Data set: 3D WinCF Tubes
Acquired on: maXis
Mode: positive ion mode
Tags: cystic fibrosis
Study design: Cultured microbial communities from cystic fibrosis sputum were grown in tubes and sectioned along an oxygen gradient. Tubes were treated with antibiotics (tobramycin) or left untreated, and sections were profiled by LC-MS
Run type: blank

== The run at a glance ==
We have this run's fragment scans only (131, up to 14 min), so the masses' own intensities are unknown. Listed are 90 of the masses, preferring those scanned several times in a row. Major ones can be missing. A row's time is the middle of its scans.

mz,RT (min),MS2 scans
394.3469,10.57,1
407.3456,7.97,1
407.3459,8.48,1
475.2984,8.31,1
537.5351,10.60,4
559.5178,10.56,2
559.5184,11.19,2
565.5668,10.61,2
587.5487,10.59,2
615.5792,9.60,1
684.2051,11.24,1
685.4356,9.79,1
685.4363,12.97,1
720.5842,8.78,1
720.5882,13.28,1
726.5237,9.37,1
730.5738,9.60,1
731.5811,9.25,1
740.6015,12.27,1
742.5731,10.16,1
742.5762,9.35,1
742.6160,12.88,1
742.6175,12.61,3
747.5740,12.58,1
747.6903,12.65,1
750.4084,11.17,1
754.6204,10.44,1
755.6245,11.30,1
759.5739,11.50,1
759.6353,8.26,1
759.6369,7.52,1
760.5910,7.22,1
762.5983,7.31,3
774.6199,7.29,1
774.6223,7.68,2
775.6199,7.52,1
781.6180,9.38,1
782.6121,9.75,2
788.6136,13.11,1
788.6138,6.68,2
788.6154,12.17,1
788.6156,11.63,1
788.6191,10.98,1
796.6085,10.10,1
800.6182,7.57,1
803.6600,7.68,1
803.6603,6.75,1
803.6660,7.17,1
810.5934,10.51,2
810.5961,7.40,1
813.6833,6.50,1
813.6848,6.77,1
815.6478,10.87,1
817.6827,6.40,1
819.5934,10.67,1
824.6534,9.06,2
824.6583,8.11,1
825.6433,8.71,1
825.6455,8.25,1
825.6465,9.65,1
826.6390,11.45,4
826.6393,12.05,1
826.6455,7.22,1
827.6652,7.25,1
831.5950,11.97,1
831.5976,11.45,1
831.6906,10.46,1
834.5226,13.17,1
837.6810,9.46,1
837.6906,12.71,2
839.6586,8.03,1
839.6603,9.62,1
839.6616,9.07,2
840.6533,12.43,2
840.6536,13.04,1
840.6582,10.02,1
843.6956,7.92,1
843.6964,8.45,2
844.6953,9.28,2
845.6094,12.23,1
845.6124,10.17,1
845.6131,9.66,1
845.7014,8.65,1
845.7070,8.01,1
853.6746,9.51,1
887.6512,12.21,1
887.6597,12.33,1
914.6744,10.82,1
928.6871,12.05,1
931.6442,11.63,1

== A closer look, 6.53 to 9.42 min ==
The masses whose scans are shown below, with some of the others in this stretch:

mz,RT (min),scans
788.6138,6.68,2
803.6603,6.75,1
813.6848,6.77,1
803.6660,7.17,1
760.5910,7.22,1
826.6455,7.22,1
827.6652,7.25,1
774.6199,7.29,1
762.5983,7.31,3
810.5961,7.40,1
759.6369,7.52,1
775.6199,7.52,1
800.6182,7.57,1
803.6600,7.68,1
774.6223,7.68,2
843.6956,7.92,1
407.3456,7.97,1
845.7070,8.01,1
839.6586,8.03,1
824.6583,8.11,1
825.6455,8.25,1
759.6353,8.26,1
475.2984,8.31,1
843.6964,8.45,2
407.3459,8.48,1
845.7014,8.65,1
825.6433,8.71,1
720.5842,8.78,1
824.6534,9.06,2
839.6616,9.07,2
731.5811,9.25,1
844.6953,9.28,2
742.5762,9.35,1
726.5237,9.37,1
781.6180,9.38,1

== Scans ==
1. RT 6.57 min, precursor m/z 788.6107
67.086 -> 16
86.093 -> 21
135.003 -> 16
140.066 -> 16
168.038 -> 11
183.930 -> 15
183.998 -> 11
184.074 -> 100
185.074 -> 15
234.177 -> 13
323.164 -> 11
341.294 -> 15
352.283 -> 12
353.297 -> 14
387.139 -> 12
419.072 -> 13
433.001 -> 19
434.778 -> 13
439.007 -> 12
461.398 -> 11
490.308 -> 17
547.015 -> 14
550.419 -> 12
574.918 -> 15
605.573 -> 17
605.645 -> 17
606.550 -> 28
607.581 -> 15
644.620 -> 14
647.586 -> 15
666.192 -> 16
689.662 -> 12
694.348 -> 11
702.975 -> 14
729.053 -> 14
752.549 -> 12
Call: Best ion formula, uncertain: C44H87NO8P+. This scan alone may not settle the call.

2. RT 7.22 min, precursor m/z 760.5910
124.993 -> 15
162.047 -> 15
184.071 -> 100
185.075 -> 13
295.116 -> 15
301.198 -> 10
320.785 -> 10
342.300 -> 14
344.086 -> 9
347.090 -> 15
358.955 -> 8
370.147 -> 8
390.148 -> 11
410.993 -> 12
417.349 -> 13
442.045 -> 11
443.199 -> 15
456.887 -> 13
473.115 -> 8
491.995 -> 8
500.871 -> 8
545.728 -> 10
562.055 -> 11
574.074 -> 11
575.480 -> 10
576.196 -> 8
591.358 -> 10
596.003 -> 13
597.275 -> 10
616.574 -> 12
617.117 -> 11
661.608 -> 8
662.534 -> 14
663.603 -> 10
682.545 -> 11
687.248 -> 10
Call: Best ion formula, uncertain: C42H83NO8P+. This scan alone may not settle the call.

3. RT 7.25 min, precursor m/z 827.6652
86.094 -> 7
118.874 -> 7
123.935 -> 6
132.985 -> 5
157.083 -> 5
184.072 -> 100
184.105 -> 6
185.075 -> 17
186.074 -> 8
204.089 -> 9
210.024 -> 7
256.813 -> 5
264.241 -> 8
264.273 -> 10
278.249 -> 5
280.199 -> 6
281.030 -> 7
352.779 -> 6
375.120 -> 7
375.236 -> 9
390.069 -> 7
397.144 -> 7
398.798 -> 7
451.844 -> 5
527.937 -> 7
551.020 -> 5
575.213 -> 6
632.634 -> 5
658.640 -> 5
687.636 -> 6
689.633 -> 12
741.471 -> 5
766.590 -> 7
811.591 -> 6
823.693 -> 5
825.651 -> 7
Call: Best ion formula, uncertain: C47H92N2O7P+.
Peak formulas, by exact mass:
- 278.249 C18H32NO+
- 632.634 C42H82NO2+

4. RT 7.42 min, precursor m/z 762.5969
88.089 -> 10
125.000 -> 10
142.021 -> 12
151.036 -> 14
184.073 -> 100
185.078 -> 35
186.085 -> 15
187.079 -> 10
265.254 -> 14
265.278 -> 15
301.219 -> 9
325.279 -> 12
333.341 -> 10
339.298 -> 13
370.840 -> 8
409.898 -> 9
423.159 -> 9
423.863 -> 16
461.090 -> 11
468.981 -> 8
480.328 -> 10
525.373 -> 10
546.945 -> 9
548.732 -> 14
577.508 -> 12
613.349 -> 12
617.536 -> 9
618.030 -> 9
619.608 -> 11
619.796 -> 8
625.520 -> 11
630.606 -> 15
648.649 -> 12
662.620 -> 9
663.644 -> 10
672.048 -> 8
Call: Fragments are those of a phosphatidylcholine. Mass fits PC 34:0, C42H84NO8P, as [M+H]+.
Peak formulas, by exact mass:
- 125.000 C2H6O4P+
- 265.254 C18H33O+
- 662.620 C39H85NO4P+ loss of C3O4

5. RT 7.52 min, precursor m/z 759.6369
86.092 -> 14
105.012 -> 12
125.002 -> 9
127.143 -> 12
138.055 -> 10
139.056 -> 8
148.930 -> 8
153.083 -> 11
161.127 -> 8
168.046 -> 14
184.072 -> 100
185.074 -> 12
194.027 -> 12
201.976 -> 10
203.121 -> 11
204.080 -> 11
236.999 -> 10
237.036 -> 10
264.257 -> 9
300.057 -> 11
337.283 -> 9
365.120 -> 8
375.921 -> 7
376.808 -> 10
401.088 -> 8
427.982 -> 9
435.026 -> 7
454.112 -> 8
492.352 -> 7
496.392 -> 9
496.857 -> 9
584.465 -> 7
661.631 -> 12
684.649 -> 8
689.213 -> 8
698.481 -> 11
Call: Level 3: SM 38:1;O2 | C43H87N2O6P | [M+H]+.
Peak formulas, by exact mass:
- 138.055 C7H8NO2+
- 161.127 C7H17N2O2+
- 661.631 C39H86N2O3P+ loss of C4H2O3

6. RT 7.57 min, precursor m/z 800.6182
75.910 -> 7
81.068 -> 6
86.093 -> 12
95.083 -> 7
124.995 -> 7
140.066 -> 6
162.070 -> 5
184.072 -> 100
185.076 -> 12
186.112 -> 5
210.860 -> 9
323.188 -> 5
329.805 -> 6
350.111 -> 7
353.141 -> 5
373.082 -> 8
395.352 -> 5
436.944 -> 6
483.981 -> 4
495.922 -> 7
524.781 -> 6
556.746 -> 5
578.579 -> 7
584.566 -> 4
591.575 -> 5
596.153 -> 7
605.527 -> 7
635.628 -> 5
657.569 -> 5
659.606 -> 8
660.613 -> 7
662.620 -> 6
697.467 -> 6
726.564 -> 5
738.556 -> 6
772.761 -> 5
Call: The ion is C45H87NO8P+. Estimated probability 0.94. Class: Glycerophospholipids.
Peak formulas, by exact mass:
- 186.112 C9H16NO3+
- 395.352 C25H47O3+
- 659.606 C40H84O4P+

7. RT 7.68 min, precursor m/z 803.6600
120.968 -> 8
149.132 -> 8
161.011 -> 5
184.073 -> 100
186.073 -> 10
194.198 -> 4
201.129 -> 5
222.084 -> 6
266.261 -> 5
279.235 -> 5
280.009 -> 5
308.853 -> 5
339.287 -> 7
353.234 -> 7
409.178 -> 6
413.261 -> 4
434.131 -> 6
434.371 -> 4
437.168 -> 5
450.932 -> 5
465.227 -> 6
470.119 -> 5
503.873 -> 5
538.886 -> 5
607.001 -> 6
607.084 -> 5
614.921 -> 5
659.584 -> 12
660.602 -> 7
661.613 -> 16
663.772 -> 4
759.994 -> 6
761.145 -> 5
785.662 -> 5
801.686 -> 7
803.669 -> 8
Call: Best ion formula, uncertain: C45H92N2O7P+. This scan alone may not settle the call. Estimated probability 0.79.
Peak formulas, by exact mass:
- 120.968 C2H2O4P+
- 149.132 C11H17+
- 161.011 C4H6N2O3P+
- 339.287 C21H39O3+
- 434.371 C24H53NO3P+
- 660.602 C39H83NO4P+
- 803.669 precursor

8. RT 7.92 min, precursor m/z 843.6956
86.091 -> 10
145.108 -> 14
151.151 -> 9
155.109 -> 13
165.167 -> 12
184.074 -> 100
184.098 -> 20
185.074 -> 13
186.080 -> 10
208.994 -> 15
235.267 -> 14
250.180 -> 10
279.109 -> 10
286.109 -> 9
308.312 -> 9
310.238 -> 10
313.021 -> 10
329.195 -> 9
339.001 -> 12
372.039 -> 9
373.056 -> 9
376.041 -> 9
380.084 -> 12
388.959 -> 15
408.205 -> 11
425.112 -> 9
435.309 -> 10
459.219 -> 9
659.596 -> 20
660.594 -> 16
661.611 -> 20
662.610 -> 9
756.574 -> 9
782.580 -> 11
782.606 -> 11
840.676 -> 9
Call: A weak lead: PC O-40:3, C48H92NO7P, [M+NH4]+. Estimated probability 0.57.
Peak formulas, by exact mass:
- 208.994 C4H6N2O6P+
- 250.180 C15H24NO2+
- 279.109 C10H20N2O5P+
- 310.238 C18H32NO3+

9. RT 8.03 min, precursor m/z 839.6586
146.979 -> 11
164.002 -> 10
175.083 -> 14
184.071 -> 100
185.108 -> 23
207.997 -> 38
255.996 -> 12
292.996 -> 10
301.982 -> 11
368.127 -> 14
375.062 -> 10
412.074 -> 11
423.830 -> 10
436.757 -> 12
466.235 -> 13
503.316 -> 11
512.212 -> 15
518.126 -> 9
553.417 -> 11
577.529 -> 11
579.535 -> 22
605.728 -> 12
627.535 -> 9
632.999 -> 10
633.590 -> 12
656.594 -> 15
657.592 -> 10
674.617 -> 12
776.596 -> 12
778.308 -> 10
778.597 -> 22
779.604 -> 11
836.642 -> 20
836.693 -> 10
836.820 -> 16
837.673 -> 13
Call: A weak lead: PC O-40:5, C48H88NO7P, [M+NH4]+. This scan alone may not settle the call. Estimated probability 0.68.
Peak formulas, by exact mass:
- 503.316 C26H48O7P+
- 627.535 C41H71O4+
- 656.594 C43H78NO3+
- 776.596 C46H83NO6P+
- 779.604 C45H84N2O6P+ loss of C3H8O

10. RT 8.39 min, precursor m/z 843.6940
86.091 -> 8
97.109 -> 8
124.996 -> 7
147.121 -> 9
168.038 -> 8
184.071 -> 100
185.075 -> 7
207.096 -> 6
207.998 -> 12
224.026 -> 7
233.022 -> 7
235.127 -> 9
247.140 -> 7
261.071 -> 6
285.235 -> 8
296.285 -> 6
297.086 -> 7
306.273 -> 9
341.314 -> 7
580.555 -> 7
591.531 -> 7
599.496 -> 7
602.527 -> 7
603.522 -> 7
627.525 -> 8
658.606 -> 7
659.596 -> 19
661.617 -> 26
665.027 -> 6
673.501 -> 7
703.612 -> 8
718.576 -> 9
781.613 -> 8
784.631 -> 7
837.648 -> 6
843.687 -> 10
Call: Likely the lipid PC O-40:3 (C48H92NO7P, [M+NH4]+). Estimated probability 0.74.
Peak formulas, by exact mass:
- 124.996 C4HN2O3+
- 341.314 C20H41N2O2+
- 602.527 C35H73NO4P+
- 658.606 C43H80NO3+
- 718.576 C40H81NO7P+
- 781.613 C45H86N2O6P+
- 843.687 precursor

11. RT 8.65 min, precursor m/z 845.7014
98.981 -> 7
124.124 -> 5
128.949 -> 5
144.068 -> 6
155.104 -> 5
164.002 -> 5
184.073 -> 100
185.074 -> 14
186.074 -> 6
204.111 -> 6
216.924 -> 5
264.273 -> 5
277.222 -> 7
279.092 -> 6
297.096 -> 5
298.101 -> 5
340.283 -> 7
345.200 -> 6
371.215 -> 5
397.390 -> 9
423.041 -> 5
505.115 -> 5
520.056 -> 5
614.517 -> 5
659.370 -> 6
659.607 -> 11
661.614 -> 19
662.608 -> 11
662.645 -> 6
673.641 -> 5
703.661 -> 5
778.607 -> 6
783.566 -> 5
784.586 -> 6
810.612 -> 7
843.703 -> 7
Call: Best ion formula, uncertain: C48H96N2O7P+. What was isolated is the M+2 isotope of that ion. Estimated probability 0.51.

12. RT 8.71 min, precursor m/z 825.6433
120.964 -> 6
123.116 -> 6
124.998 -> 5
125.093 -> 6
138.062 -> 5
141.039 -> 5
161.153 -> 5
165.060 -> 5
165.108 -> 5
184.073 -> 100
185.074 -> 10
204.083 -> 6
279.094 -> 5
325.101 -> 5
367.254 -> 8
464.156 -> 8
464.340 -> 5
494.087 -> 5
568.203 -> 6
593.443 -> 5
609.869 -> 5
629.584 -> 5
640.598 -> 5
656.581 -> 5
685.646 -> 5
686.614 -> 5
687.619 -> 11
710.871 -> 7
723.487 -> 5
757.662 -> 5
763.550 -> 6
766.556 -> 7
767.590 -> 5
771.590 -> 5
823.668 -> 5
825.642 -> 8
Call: Best ion formula, uncertain: C47H90N2O7P+.
Peak formulas, by exact mass:
- 123.116 C9H15+
- 124.998 C4HN2O3+
- 161.153 C9H21O2+
- 767.590 C45H84O7P+ loss of C2H6N2
- 825.642 precursor

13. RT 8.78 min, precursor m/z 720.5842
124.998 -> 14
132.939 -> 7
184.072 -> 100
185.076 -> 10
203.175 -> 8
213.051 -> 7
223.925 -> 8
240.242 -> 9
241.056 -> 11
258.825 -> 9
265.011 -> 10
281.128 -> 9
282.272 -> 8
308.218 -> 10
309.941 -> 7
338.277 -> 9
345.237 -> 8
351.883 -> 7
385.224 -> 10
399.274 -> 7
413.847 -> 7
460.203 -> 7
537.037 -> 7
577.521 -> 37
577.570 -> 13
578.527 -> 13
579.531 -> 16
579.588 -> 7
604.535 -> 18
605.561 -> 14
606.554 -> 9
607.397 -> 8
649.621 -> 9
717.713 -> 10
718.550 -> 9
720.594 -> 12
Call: A weak lead: PC O-32:0, C40H82NO7P, [M+H]+. This scan alone may not settle the call. Estimated probability 0.67.
Peak formulas, by exact mass:
- 213.051 C6H14O6P+
- 281.128 C15H22O3P+
- 577.521 C37H69O4+
- 579.531 C37H71O4+
- 605.561 C36H78O4P+
- 606.554 C35H77NO4P+
- 720.594 precursor

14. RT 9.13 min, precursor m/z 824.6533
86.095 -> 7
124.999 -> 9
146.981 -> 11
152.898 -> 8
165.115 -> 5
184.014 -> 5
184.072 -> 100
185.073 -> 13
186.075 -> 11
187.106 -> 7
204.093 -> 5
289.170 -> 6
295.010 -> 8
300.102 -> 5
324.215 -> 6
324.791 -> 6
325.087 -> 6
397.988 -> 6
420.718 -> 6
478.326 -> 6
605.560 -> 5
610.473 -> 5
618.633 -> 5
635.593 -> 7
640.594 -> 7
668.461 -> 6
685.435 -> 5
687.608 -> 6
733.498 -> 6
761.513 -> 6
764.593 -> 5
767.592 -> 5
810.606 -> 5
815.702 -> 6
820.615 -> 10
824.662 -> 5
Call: C48H91NO7P+; most likely C48H90NO7P as [M+H]+. No structure assigned. Estimated probability 0.83. Class: Glycerophospholipids.
Peak formulas, by exact mass:
- 86.095 C5H12N+
- 124.999 C2H6O4P+
- 184.014 C7H7NO3P+
- 324.215 C18H30NO4+
- 478.326 C24H49NO6P+
- 605.560 C36H78O4P+
- 635.593 C41H79O4+
- 668.461 C37H67NO7P+
- 764.593 C45H83NO6P+ loss of C3H8O
- 767.592 C45H84O7P+ loss of C3H7N

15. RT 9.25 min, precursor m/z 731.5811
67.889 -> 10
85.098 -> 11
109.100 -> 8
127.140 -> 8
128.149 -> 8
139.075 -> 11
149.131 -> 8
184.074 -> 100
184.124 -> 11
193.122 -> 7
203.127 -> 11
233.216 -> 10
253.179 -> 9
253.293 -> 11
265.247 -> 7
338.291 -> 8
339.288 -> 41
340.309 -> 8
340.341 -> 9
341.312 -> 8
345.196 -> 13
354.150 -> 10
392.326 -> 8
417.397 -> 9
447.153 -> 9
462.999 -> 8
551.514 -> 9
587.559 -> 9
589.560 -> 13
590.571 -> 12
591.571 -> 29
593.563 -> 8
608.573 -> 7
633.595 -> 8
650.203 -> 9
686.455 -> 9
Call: Best ion formula, uncertain: C41H81NO7P+. What was isolated is the M+1 isotope of that ion. Estimated probability 0.50.

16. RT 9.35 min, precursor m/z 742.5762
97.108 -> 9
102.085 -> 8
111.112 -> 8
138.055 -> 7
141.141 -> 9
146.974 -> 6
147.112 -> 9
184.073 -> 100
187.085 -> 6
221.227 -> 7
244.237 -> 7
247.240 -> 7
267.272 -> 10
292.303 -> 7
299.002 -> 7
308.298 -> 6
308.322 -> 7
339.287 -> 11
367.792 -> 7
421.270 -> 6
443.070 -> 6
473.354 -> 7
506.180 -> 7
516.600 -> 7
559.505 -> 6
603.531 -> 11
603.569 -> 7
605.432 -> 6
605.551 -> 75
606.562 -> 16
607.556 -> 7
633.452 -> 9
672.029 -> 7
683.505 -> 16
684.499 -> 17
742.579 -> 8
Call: A weak lead: PC O-34:3, C42H80NO7P, [M+H]+. Estimated probability 0.62.
Peak formulas, by exact mass:
- 138.055 C7H8NO2+
- 221.227 C16H29+
- 247.240 C18H31+
- 339.287 C21H39O3+
- 421.270 C21H42O6P+
- 559.505 C37H67O3+
- 603.531 C39H71O4+
- 603.569 C40H75O3+
- 605.551 C39H73O4+
- 684.499 C38H71NO7P+ loss of C4H10
- 742.579 precursor

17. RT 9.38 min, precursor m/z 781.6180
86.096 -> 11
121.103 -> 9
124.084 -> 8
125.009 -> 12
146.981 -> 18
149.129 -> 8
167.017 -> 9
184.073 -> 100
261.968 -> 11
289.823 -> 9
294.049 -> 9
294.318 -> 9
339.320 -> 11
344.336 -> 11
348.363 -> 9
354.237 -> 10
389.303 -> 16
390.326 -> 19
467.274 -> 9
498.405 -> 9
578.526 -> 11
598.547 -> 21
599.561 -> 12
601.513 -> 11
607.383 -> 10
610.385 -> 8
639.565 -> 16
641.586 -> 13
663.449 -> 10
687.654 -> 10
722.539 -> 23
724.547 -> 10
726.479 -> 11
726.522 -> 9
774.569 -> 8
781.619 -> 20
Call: Precursor loses C3H9N to 722.539. Fragments with one fitting formula: 86.096 C5H12N+. No confident formula. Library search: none.

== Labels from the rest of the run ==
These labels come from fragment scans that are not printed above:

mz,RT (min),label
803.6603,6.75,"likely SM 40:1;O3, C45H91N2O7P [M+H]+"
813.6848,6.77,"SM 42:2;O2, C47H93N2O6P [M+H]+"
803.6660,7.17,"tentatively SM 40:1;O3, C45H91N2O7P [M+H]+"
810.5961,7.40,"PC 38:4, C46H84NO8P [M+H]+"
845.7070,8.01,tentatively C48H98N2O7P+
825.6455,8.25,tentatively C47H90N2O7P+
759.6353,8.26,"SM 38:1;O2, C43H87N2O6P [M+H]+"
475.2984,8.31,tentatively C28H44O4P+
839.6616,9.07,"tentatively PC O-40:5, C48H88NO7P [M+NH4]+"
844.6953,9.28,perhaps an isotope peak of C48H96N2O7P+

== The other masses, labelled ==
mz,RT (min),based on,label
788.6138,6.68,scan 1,tentatively C44H87NO8P+
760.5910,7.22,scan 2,tentatively C42H83NO8P+
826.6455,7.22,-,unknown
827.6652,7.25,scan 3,tentatively C47H92N2O7P+
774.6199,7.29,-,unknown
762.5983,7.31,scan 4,"PC 34:0, C42H84NO8P [M+H]+"
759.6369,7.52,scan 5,"SM 38:1;O2, C43H87N2O6P [M+H]+"
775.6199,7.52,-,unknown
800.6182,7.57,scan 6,C45H87NO8P+
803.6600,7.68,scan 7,tentatively C45H92N2O7P+
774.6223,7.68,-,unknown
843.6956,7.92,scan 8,"tentatively PC O-40:3, C48H92NO7P [M+NH4]+"
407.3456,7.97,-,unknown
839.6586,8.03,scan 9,"tentatively PC O-40:5, C48H88NO7P [M+NH4]+"
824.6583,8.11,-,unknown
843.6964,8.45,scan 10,"likely PC O-40:3, C48H92NO7P [M+NH4]+"
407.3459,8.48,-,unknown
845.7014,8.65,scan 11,perhaps an isotope peak of C48H96N2O7P+
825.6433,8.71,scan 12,tentatively C47H90N2O7P+
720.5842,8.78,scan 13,"tentatively PC O-32:0, C40H82NO7P [M+H]+"
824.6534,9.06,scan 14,probably C48H90NO7P [M+H]+
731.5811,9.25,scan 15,perhaps an isotope peak of C41H81NO7P+
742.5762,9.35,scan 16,"tentatively PC O-34:3, C42H80NO7P [M+H]+"
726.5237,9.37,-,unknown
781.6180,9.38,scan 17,unknown